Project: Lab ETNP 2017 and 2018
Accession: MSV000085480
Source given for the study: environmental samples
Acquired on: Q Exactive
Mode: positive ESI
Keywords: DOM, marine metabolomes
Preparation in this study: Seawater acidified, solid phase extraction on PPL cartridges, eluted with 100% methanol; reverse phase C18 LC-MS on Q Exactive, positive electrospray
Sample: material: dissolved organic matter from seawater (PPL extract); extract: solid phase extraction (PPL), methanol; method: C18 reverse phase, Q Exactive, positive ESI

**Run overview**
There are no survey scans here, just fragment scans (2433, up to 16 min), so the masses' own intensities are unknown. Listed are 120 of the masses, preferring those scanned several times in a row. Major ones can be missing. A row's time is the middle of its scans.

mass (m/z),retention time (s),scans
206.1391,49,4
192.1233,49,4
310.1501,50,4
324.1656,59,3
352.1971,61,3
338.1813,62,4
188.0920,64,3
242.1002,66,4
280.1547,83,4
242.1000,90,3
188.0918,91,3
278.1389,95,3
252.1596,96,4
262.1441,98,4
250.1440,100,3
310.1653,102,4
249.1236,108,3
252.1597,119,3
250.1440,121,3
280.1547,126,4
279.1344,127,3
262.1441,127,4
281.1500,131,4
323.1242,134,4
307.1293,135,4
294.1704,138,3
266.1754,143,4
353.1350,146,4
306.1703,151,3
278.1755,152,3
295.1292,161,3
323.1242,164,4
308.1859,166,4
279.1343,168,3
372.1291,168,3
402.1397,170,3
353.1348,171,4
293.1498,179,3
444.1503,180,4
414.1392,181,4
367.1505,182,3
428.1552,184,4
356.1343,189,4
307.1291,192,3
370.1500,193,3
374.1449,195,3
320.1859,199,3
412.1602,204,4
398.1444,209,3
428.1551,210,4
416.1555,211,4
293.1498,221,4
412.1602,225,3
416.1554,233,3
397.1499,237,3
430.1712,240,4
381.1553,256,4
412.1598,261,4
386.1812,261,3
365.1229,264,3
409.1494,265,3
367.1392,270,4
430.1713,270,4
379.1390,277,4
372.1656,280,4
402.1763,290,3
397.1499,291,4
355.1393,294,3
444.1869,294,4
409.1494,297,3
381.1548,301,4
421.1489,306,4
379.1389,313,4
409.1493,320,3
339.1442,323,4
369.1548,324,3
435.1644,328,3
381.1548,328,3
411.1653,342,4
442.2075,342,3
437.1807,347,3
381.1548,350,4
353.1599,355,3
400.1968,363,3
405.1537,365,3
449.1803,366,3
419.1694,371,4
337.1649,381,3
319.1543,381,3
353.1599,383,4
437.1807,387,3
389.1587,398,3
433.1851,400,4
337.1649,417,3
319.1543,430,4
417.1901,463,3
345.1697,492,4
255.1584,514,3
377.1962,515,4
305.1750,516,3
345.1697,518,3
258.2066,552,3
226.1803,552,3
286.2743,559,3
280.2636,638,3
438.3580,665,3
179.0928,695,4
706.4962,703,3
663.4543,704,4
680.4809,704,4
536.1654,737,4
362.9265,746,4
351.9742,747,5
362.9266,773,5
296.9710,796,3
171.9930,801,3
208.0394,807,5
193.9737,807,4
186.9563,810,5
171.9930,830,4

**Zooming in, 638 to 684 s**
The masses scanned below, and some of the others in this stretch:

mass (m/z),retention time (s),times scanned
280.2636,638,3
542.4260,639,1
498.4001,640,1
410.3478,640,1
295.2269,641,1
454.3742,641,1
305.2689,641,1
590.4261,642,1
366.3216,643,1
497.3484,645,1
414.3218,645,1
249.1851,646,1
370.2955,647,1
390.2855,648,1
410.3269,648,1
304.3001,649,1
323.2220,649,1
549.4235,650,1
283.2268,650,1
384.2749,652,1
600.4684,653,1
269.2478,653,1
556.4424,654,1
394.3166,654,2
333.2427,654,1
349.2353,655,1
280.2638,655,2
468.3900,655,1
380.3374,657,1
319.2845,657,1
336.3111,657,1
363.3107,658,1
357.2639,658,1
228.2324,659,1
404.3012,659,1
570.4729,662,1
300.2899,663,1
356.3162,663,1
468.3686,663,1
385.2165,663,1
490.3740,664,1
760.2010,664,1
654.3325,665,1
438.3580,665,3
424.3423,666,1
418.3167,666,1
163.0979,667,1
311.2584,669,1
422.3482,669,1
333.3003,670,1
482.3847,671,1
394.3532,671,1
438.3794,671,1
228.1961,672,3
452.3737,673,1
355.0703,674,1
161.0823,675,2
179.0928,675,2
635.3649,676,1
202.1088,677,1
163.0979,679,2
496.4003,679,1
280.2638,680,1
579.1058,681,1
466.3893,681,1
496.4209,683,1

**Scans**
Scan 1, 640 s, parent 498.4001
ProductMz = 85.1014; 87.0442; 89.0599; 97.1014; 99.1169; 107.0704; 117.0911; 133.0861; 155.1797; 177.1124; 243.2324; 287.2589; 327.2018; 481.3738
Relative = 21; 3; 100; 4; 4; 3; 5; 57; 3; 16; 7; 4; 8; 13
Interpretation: Tentatively CCCCCCCCCCCOCCOCCOCCOCCOCCOCCOCCO or a related isomer (C25H52O8, [M+NH4]+). Class: Organooxygen compounds.
Annotated peaks: 85.1014 C6H13+; 89.0599 C4H9O2+; 117.0911 C6H13O2+; 133.0861 C6H13O3+; 177.1124 C8H17O4+; 243.2324 C15H31O2+; 327.2018 C14H31O8+ (loss of C11H25N); 481.3738 C25H53O8+ (loss of NH3)

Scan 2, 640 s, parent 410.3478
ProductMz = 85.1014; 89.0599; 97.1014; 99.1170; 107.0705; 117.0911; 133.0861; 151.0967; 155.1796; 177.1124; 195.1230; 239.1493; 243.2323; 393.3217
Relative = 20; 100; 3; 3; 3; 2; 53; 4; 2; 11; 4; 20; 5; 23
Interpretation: Tentatively 2-[2-[2-[2-(2-undecoxyethoxy)ethoxy]ethoxy]ethoxy]ethanol, CCCCCCCCCCCOCCOCCOCCOCCOCCO or a related isomer (C21H44O6, [M+NH4]+). Class: Organooxygen compounds.
Annotated peaks: 85.1014 C6H13+; 151.0967 C6H15O4+; 239.1493 C10H23O6+ (loss of C11H25N); 393.3217 C21H45O6+ (loss of NH3)

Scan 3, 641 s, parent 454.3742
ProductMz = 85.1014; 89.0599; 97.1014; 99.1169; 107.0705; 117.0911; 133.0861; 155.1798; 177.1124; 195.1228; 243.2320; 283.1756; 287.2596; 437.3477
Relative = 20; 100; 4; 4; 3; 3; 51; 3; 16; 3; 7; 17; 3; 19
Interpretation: Tentatively CCCCCCCCCCCOCCOCCOCCOCCOCCOCCO or a related isomer (C23H48O7, [M+NH4]+). Class: Organooxygen compounds.
Annotated peaks: 85.1014 C6H13+; 89.0599 C4H9O2+; 133.0861 C6H13O3+; 177.1124 C8H17O4+; 243.2320 C15H31O2+; 283.1756 C12H27O7+ (loss of C11H25N); 437.3477 C23H49O7+ (loss of NH3)

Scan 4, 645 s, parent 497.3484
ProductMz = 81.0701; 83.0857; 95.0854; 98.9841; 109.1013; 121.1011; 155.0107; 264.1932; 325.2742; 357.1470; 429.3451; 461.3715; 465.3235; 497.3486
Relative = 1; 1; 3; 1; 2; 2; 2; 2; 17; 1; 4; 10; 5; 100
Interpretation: Best ion formula, uncertain: C28H49O7+. This ion alone may not settle the call.

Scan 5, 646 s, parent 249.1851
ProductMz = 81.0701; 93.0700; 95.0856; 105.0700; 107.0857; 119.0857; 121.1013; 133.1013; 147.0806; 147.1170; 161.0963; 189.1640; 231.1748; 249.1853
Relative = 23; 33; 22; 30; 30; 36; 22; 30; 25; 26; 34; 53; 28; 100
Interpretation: Composition C16H25O2+; not identified further.
Annotated peaks: 81.0701 C6H9+ (loss of C10H16O2); 93.0700 C7H9+ (loss of C9H16O2); 95.0856 C7H11+ (loss of C9H14O2); 105.0700 C8H9+ (loss of C8H16O2); 107.0857 C8H11+ (loss of C8H14O2); 119.0857 C9H11+ (loss of C7H14O2); 121.1013 C9H13+ (loss of C7H12O2); 133.1013 C10H13+ (loss of C6H12O2); 147.0806 C10H11O+ (loss of C6H14O); 147.1170 C11H15+ (loss of C5H10O2); 161.0963 C11H13O+ (loss of C5H12O); 189.1640 C14H21+ (loss of C2H4O2); 231.1748 C16H23O+ (loss of H2O); 249.1853 C16H25O2+ (precursor)

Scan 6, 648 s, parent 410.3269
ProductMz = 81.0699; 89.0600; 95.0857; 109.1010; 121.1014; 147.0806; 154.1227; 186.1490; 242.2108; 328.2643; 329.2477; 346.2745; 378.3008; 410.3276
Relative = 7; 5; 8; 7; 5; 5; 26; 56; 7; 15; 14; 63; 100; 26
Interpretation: Composition C24H44NO4+; not identified further.
Annotated peaks: 81.0699 C6H9+; 95.0857 C7H11+; 109.1010 C8H13+; 121.1014 C9H13+; 147.0806 C10H11O+; 154.1227 C9H16NO+; 186.1490 C10H20NO2+; 328.2643 C22H34NO+; 329.2477 C22H33O2+; 346.2745 C22H36NO2+; 378.3008 C23H40NO3+ (loss of CH4O); 410.3276 C24H44NO4+ (precursor)

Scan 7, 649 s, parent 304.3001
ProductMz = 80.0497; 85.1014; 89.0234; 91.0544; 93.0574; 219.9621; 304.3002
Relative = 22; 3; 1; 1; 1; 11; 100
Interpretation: [M]+ of C21H38N: Cetylpyridinium, CCCCCCCCCCCCCCCC[n+]1ccccc1, or an isomer much like it. Class: Pyridines and derivatives.
Annotated peaks: 80.0497 C5H6N+; 85.1014 C6H13+; 304.3002 C21H38N+ (precursor)

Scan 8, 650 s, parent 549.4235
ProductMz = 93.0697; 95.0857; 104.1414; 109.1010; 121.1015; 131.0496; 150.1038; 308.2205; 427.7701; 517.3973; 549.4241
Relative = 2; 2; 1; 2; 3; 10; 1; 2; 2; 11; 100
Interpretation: Neutral losses: CH4O to 517.3973. Low-mass fragments fit 121.1015 C9H13+, 109.1010 C8H13+, 95.0857 C7H11+, 93.0697 C7H9+.

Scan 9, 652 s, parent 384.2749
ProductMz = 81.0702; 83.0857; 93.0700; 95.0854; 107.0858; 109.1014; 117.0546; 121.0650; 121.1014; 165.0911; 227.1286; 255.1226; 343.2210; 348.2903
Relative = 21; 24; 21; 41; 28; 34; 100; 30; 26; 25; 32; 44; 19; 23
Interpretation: Likely formula C21H34O5 ([M+NH4]+, ion C21H38NO5+).
Annotated peaks: 81.0702 C6H9+; 83.0857 C6H11+; 93.0700 C7H9+; 95.0854 C7H11+; 107.0858 C8H11+; 109.1014 C8H13+; 117.0546 C5H9O3+; 121.0650 C8H9O+; 121.1014 C9H13+; 165.0911 C10H13O2+; 227.1286 C12H19O4+ (loss of C9H19NO); 255.1226 C13H19O5+ (loss of C8H19N)

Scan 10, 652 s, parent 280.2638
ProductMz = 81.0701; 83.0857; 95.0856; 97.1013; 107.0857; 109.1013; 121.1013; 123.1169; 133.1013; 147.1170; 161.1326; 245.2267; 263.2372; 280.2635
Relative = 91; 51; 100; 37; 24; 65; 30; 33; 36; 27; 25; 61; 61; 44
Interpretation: Composition C18H34NO+; not identified further. Class: Fatty Acyls.
Annotated peaks: 81.0701 C6H9+ (loss of C12H25NO); 83.0857 C6H11+ (loss of C12H23NO); 95.0856 C7H11+ (loss of C11H23NO); 97.1013 C7H13+ (loss of C11H21NO); 107.0857 C8H11+ (loss of C10H23NO); 109.1013 C8H13+ (loss of C10H21NO); 121.1013 C9H13+ (loss of C9H21NO); 123.1169 C9H15+ (loss of C9H19NO); 133.1013 C10H13+; 147.1170 C11H15+; 245.2267 C18H29+ (loss of H2O + NH3); 263.2372 C18H31O+ (loss of NH3); 280.2635 C18H34NO+ (precursor)

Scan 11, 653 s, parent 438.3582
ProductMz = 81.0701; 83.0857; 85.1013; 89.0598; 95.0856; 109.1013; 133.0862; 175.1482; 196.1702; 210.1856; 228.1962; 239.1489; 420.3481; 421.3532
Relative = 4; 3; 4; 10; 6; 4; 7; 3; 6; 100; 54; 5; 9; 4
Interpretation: Best ion formula, uncertain: C26H48NO4+.
Annotated peaks: 95.0856 C7H11+; 109.1013 C8H13+; 196.1702 C12H22NO+; 210.1856 C13H24NO+; 228.1962 C13H26NO2+; 420.3481 C26H46NO3+ (loss of H2O)

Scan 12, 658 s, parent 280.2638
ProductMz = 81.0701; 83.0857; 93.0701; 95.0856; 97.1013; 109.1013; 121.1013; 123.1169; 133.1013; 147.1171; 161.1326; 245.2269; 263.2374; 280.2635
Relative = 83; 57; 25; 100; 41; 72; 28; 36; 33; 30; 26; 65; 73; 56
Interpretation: Composition C18H34NO+; not identified further. Class: Fatty Acyls.
Annotated peaks: 81.0701 C6H9+ (loss of C12H25NO); 83.0857 C6H11+ (loss of C12H23NO); 93.0701 C7H9+ (loss of C11H25NO); 95.0856 C7H11+ (loss of C11H23NO); 97.1013 C7H13+ (loss of C11H21NO); 109.1013 C8H13+ (loss of C10H21NO); 121.1013 C9H13+ (loss of C9H21NO); 123.1169 C9H15+ (loss of C9H19NO); 133.1013 C10H13+; 147.1171 C11H15+; 245.2269 C18H29+ (loss of H2O + NH3); 263.2374 C18H31O+ (loss of NH3); 280.2635 C18H34NO+ (precursor)

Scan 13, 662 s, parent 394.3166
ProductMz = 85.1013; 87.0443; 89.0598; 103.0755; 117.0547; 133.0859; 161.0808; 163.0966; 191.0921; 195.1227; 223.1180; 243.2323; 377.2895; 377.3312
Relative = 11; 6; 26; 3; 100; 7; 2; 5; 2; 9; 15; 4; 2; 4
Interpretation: Likely formula C20H40O6 ([M+NH4]+, ion C20H44NO6+). Class: Carboxylic acids and derivatives.
Annotated peaks: 85.1013 C6H13+; 87.0443 C4H7O2+; 89.0598 C4H9O2+; 117.0547 C5H9O3+; 133.0859 C6H13O3+; 163.0966 C7H15O4+; 195.1227 C8H19O5+ (loss of C12H25NO); 223.1180 C9H19O6+ (loss of C11H25N)
Structure candidates for C20H40O6 [M+NH4]+, most likely first: CCCCCCCCCCCOCCOCCOCCOCC(=O)OC (in silico), p=0.12; something else, p=0.88

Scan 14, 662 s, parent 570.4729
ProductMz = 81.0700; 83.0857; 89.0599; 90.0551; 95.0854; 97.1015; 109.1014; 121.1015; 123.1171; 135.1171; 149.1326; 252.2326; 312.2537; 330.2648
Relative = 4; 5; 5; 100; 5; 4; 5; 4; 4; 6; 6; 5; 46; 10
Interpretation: Composition C33H64NO6+; not identified further. Class: Carboxylic acids and derivatives.
Annotated peaks: 83.0857 C6H11+; 90.0551 C3H8NO2+; 95.0854 C7H11+; 109.1014 C8H13+; 121.1015 C9H13+; 135.1171 C10H15+; 149.1326 C11H17+; 252.2326 C16H30NO+; 312.2537 C18H34NO3+; 330.2648 C18H36NO4+

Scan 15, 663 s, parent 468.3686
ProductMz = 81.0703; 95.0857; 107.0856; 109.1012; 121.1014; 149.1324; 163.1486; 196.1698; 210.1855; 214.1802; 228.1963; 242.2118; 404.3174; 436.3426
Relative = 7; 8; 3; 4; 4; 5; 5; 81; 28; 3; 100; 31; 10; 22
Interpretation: Composition C27H50NO5+; not identified further.
Annotated peaks: 81.0703 C6H9+; 95.0857 C7H11+; 109.1012 C8H13+; 149.1324 C11H17+; 163.1486 C12H19+; 196.1698 C12H22NO+; 210.1855 C13H24NO+; 228.1963 C13H26NO2+; 242.2118 C14H28NO2+; 404.3174 C25H42NO3+; 436.3426 C26H46NO4+ (loss of CH4O)

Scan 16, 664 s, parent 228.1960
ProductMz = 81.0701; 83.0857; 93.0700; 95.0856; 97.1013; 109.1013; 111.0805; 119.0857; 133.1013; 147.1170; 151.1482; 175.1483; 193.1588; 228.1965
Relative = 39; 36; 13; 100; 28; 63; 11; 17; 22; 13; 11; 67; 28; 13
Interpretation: Composition C13H26NO2+; not identified further. Class: Fatty Acyls.
Annotated peaks: 81.0701 C6H9+ (loss of C7H17NO2); 83.0857 C6H11+ (loss of C7H15NO2); 93.0700 C7H9+; 95.0856 C7H11+ (loss of C6H15NO2); 97.1013 C7H13+ (loss of C6H13NO2); 109.1013 C8H13+ (loss of C5H13NO2); 111.0805 C7H11O+ (loss of C6H15NO); 119.0857 C9H11+; 133.1013 C10H13+; 147.1170 C11H15+; 151.1482 C11H19+ (loss of C2H7NO2); 175.1483 C13H19+ (loss of 2 H2O + NH3); 193.1588 C13H21O+ (loss of H2O + NH3); 228.1965 C13H26NO2+ (precursor)

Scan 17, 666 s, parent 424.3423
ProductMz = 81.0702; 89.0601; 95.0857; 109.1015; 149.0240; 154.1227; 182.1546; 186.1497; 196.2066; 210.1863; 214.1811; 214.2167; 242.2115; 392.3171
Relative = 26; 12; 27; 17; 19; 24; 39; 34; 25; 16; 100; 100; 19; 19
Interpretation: Best ion formula, uncertain: C25H46NO4+.
Annotated peaks: 81.0702 C6H9+; 95.0857 C7H11+; 109.1015 C8H13+; 149.0240 C8H5O3+; 154.1227 C9H16NO+; 182.1546 C11H20NO+; 186.1497 C10H20NO2+; 196.2066 C13H26N+; 210.1863 C13H24NO+; 214.1811 C12H24NO2+; 214.2167 C13H28NO+; 242.2115 C14H28NO2+ (loss of C11H18O2); 392.3171 C24H42NO3+ (loss of CH4O)

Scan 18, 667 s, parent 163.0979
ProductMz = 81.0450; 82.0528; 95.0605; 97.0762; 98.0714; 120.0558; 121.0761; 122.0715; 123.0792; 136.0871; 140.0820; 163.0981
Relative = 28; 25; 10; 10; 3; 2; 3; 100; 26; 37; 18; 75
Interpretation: Composition C8H11N4+; not identified further.
Annotated peaks: 81.0450 C4H5N2+ (loss of C4H6N2); 95.0605 C5H7N2+ (loss of C3H4N2); 97.0762 C5H9N2+ (loss of C3H2N2); 122.0715 C6H8N3+ (loss of C2H3N); 123.0792 C6H9N3+•; 136.0871 C7H10N3+ (loss of HCN); 163.0981 C8H11N4+ (precursor)

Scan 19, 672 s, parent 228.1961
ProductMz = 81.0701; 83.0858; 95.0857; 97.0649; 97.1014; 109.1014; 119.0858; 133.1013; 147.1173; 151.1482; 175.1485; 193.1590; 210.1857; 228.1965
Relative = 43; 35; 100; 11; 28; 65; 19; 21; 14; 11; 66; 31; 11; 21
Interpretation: Composition C13H26NO2+; not identified further. Class: Fatty Acyls.
Annotated peaks: 81.0701 C6H9+ (loss of C7H17NO2); 83.0858 C6H11+ (loss of C7H15NO2); 95.0857 C7H11+ (loss of C6H15NO2); 97.0649 C6H9O+ (loss of C7H17NO); 97.1014 C7H13+ (loss of C6H13NO2); 109.1014 C8H13+ (loss of C5H13NO2); 119.0858 C9H11+; 133.1013 C10H13+; 147.1173 C11H15+; 151.1482 C11H19+ (loss of C2H7NO2); 175.1485 C13H19+ (loss of 2 H2O + NH3); 193.1590 C13H21O+ (loss of H2O + NH3); 210.1857 C13H24NO+ (loss of H2O); 228.1965 C13H26NO2+ (precursor)

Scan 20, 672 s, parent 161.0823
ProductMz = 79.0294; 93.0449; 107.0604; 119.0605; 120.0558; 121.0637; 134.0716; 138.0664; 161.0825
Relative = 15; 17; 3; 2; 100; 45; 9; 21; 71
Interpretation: Composition C8H9N4+; not identified further.
Annotated peaks: 79.0294 C4H3N2+ (loss of C4H6N2); 93.0449 C5H5N2+ (loss of C3H4N2); 120.0558 C6H6N3+ (loss of C2H3N); 121.0637 C6H7N3+•; 134.0716 C7H8N3+ (loss of HCN); 161.0825 C8H9N4+ (precursor)

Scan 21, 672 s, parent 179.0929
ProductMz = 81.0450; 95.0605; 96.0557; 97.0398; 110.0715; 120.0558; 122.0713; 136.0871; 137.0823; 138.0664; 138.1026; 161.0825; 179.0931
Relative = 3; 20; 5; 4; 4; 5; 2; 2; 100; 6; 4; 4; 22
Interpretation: Composition C8H11N4O+; not identified further.
Annotated peaks: 95.0605 C5H7N2+ (loss of C3H4N2O); 96.0557 C4H6N3+ (loss of C4H5NO); 97.0398 C4H5N2O+ (loss of C4H6N2); 110.0715 C5H8N3+ (loss of C3H3NO); 120.0558 C6H6N3+ (loss of C2H5NO); 137.0823 C6H9N4+ (loss of C2H2O); 138.0664 C6H8N3O+ (loss of C2H3N); 179.0931 C8H11N4O+ (precursor)

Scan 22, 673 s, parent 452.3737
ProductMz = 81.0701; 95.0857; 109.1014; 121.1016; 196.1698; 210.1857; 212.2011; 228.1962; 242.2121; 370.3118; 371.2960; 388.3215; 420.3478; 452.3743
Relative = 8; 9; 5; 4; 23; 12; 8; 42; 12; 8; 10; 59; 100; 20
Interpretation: Composition C27H50NO4+; not identified further.
Annotated peaks: 81.0701 C6H9+; 95.0857 C7H11+; 109.1014 C8H13+; 121.1016 C9H13+; 196.1698 C12H22NO+; 210.1857 C13H24NO+; 212.2011 C13H26NO+; 228.1962 C13H26NO2+; 242.2121 C14H28NO2+; 370.3118 C25H40NO+; 371.2960 C25H39O2+; 388.3215 C25H42NO2+; 420.3478 C26H46NO3+ (loss of CH4O); 452.3743 C27H50NO4+ (precursor)

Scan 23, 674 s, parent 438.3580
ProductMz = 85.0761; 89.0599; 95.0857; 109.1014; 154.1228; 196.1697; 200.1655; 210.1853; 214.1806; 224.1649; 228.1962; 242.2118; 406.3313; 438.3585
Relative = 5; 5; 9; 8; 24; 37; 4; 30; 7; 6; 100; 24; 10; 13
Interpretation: Best ion formula, uncertain: C26H48NO4+.
Annotated peaks: 95.0857 C7H11+; 109.1014 C8H13+; 154.1228 C9H16NO+; 196.1697 C12H22NO+; 210.1853 C13H24NO+; 214.1806 C12H24NO2+; 224.1649 C13H22NO2+; 228.1962 C13H26NO2+; 242.2118 C14H28NO2+ (loss of C12H20O2); 406.3313 C25H44NO3+ (loss of CH4O); 438.3585 C26H48NO4+ (precursor)

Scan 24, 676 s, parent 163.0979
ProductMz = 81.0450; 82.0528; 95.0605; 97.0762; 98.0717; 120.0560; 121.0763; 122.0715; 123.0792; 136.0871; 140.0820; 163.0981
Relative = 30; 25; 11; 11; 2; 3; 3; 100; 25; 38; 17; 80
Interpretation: Composition C8H11N4+; not identified further.
Annotated peaks: 81.0450 C4H5N2+ (loss of C4H6N2); 95.0605 C5H7N2+ (loss of C3H4N2); 97.0762 C5H9N2+ (loss of C3H2N2); 122.0715 C6H8N3+ (loss of C2H3N); 123.0792 C6H9N3+•; 136.0871 C7H10N3+ (loss of HCN); 163.0981 C8H11N4+ (precursor)

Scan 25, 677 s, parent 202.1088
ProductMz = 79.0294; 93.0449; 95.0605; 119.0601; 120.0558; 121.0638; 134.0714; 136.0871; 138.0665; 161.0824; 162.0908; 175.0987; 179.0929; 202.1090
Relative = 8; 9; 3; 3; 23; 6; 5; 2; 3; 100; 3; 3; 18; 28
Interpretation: Composition C10H12N5+; not identified further.
Annotated peaks: 79.0294 C4H3N2+ (loss of C6H9N3); 93.0449 C5H5N2+ (loss of C5H7N3); 120.0558 C6H6N3+ (loss of C4H6N2); 134.0714 C7H8N3+ (loss of C3H4N2); 161.0824 C8H9N4+ (loss of C2H3N); 202.1090 C10H12N5+ (precursor)

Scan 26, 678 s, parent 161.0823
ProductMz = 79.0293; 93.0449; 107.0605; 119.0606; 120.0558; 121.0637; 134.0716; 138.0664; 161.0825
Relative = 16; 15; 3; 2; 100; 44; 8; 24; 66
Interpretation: Composition C8H9N4+; not identified further.
Annotated peaks: 79.0293 C4H3N2+ (loss of C4H6N2); 93.0449 C5H5N2+ (loss of C3H4N2); 120.0558 C6H6N3+ (loss of C2H3N); 121.0637 C6H7N3+•; 134.0716 C7H8N3+ (loss of HCN); 161.0825 C8H9N4+ (precursor)

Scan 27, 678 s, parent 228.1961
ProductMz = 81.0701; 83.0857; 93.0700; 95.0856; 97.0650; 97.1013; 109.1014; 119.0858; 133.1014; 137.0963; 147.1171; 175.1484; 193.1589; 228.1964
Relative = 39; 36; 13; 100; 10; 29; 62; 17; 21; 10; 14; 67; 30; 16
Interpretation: Composition C13H26NO2+; not identified further. Class: Fatty Acyls.
Annotated peaks: 81.0701 C6H9+ (loss of C7H17NO2); 83.0857 C6H11+ (loss of C7H15NO2); 93.0700 C7H9+; 95.0856 C7H11+ (loss of C6H15NO2); 97.0650 C6H9O+ (loss of C7H17NO); 97.1013 C7H13+ (loss of C6H13NO2); 109.1014 C8H13+ (loss of C5H13NO2); 119.0858 C9H11+; 133.1014 C10H13+; 147.1171 C11H15+; 175.1484 C13H19+ (loss of 2 H2O + NH3); 193.1589 C13H21O+ (loss of H2O + NH3); 228.1964 C13H26NO2+ (precursor)

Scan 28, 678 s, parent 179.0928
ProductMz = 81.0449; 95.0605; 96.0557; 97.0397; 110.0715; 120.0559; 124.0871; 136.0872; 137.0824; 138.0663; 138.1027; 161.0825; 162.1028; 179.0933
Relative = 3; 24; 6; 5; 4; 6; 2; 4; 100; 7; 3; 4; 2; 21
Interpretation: Composition C8H11N4O+; not identified further.
Annotated peaks: 95.0605 C5H7N2+ (loss of C3H4N2O); 96.0557 C4H6N3+ (loss of C4H5NO); 97.0397 C4H5N2O+ (loss of C4H6N2); 110.0715 C5H8N3+ (loss of C3H3NO); 120.0559 C6H6N3+ (loss of C2H5NO); 137.0824 C6H9N4+ (loss of C2H2O); 138.0663 C6H8N3O+ (loss of C2H3N); 161.0825 C8H9N4+ (loss of H2O); 179.0933 C8H11N4O+ (precursor)

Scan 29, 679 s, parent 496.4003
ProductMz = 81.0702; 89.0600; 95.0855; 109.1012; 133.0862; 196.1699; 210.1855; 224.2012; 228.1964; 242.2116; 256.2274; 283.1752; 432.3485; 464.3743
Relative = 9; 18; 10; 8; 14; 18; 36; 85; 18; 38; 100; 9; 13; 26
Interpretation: Composition C29H54NO5+; not identified further.
Annotated peaks: 81.0702 C6H9+; 95.0855 C7H11+; 109.1012 C8H13+; 196.1699 C12H22NO+; 210.1855 C13H24NO+; 224.2012 C14H26NO+; 228.1964 C13H26NO2+; 242.2116 C14H28NO2+; 256.2274 C15H30NO2+; 432.3485 C27H46NO3+; 464.3743 C28H50NO4+ (loss of CH4O)

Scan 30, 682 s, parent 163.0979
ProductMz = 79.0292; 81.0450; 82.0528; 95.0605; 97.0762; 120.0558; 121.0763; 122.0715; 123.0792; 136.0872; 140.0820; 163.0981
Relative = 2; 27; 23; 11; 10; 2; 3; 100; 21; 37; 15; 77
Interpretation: Composition C8H11N4+; not identified further.
Annotated peaks: 81.0450 C4H5N2+ (loss of C4H6N2); 95.0605 C5H7N2+ (loss of C3H4N2); 97.0762 C5H9N2+ (loss of C3H2N2); 122.0715 C6H8N3+ (loss of C2H3N); 123.0792 C6H9N3+•; 136.0872 C7H10N3+ (loss of HCN); 163.0981 C8H11N4+ (precursor)

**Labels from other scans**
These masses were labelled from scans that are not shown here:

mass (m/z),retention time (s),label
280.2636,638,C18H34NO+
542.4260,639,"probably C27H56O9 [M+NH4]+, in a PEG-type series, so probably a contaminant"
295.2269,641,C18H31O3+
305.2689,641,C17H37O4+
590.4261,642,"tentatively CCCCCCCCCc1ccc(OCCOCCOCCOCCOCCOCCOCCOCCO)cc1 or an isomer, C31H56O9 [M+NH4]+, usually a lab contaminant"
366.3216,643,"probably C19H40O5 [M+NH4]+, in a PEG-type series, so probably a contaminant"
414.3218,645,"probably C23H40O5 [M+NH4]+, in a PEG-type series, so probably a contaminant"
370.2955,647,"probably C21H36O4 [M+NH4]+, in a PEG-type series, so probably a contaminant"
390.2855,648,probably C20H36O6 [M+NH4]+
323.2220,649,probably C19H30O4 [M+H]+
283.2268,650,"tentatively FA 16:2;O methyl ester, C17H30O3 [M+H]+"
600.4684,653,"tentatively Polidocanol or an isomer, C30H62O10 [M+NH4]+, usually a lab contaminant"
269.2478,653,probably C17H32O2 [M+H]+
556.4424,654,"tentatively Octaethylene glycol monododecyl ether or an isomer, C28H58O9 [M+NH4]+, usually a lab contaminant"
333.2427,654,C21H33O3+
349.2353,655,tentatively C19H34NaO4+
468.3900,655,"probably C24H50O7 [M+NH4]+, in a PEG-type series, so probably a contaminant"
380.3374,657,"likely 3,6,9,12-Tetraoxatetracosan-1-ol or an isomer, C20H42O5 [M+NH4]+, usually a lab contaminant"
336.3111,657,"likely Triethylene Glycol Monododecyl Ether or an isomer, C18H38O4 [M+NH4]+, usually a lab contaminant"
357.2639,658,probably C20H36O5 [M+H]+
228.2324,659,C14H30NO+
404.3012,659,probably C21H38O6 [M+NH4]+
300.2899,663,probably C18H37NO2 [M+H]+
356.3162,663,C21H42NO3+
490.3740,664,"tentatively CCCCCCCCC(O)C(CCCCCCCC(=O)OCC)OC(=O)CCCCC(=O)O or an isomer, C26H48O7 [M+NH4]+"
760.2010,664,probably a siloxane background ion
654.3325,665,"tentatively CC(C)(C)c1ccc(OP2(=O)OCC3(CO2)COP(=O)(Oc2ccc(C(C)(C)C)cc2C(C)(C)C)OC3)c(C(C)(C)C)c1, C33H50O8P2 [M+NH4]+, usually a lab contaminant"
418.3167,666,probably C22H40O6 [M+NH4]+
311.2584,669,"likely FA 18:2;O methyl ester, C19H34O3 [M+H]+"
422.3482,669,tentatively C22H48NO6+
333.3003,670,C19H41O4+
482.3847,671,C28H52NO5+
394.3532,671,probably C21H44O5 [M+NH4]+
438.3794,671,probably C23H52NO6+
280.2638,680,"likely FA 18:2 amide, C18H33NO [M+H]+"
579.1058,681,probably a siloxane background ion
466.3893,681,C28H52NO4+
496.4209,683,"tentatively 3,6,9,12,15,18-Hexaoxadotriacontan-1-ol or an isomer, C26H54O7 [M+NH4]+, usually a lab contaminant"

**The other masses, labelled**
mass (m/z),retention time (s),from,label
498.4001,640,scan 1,"tentatively CCCCCCCCCCCOCCOCCOCCOCCOCCOCCOCCO or an isomer, C25H52O8 [M+NH4]+, usually a lab contaminant"
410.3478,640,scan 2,"tentatively 2-[2-[2-[2-(2-undecoxyethoxy)ethoxy]ethoxy]ethoxy]ethanol or an isomer, C21H44O6 [M+NH4]+, usually a lab contaminant"
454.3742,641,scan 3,"tentatively CCCCCCCCCCCOCCOCCOCCOCCOCCOCCO or an isomer, C23H48O7 [M+NH4]+, usually a lab contaminant"
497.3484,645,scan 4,tentatively C28H49O7+
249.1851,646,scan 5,C16H25O2+
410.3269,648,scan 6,C24H44NO4+
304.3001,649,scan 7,"Cetylpyridinium or an isomer, C21H38N [M]+, usually a lab contaminant"
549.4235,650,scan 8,unlabelled
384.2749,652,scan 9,probably C21H34O5 [M+NH4]+
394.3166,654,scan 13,probably C20H40O6 [M+NH4]+
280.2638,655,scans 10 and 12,C18H34NO+
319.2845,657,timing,"probably [M+H]+ of the molecule that gives 336.3111 (likely Triethylene Glycol Monododecyl Ether or an isomer), usually a lab contaminant"
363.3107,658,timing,"probably [M+H]+ of the molecule that gives 380.3374 (likely 3,6,9,12-Tetraoxatetracosan-1-ol or an isomer), usually a lab contaminant"
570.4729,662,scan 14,C33H64NO6+
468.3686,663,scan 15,C27H50NO5+
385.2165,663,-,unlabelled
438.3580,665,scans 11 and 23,tentatively C26H48NO4+
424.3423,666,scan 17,tentatively C25H46NO4+
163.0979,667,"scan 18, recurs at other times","C8H11N4+ (perhaps background, or a peak's tail)"
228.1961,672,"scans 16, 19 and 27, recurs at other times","C13H26NO2+ (perhaps background, or a peak's tail)"
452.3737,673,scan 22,C27H50NO4+
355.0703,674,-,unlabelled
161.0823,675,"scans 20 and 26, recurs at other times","C8H9N4+ (perhaps background, or a peak's tail)"
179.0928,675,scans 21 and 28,C8H11N4O+
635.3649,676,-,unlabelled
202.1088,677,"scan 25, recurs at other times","C10H12N5+ (perhaps background, or a peak's tail)"
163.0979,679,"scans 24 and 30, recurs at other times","C8H11N4+ (perhaps background, or a peak's tail)"
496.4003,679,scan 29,C29H54NO5+

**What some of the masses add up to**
- At 657 s, 2 masses probably come from one molecule, likely 3,6,9,12-Tetraoxatetracosan-1-ol or an isomer (C20H42O5), usually a lab contaminant: 380.3374 [M+NH4]+ and 363.3107 [M+H]+.
- At 657 s, 2 masses probably come from one molecule, likely Triethylene Glycol Monododecyl Ether or an isomer (C18H38O4), usually a lab contaminant: 336.3111 [M+NH4]+ and 319.2845 [M+H]+.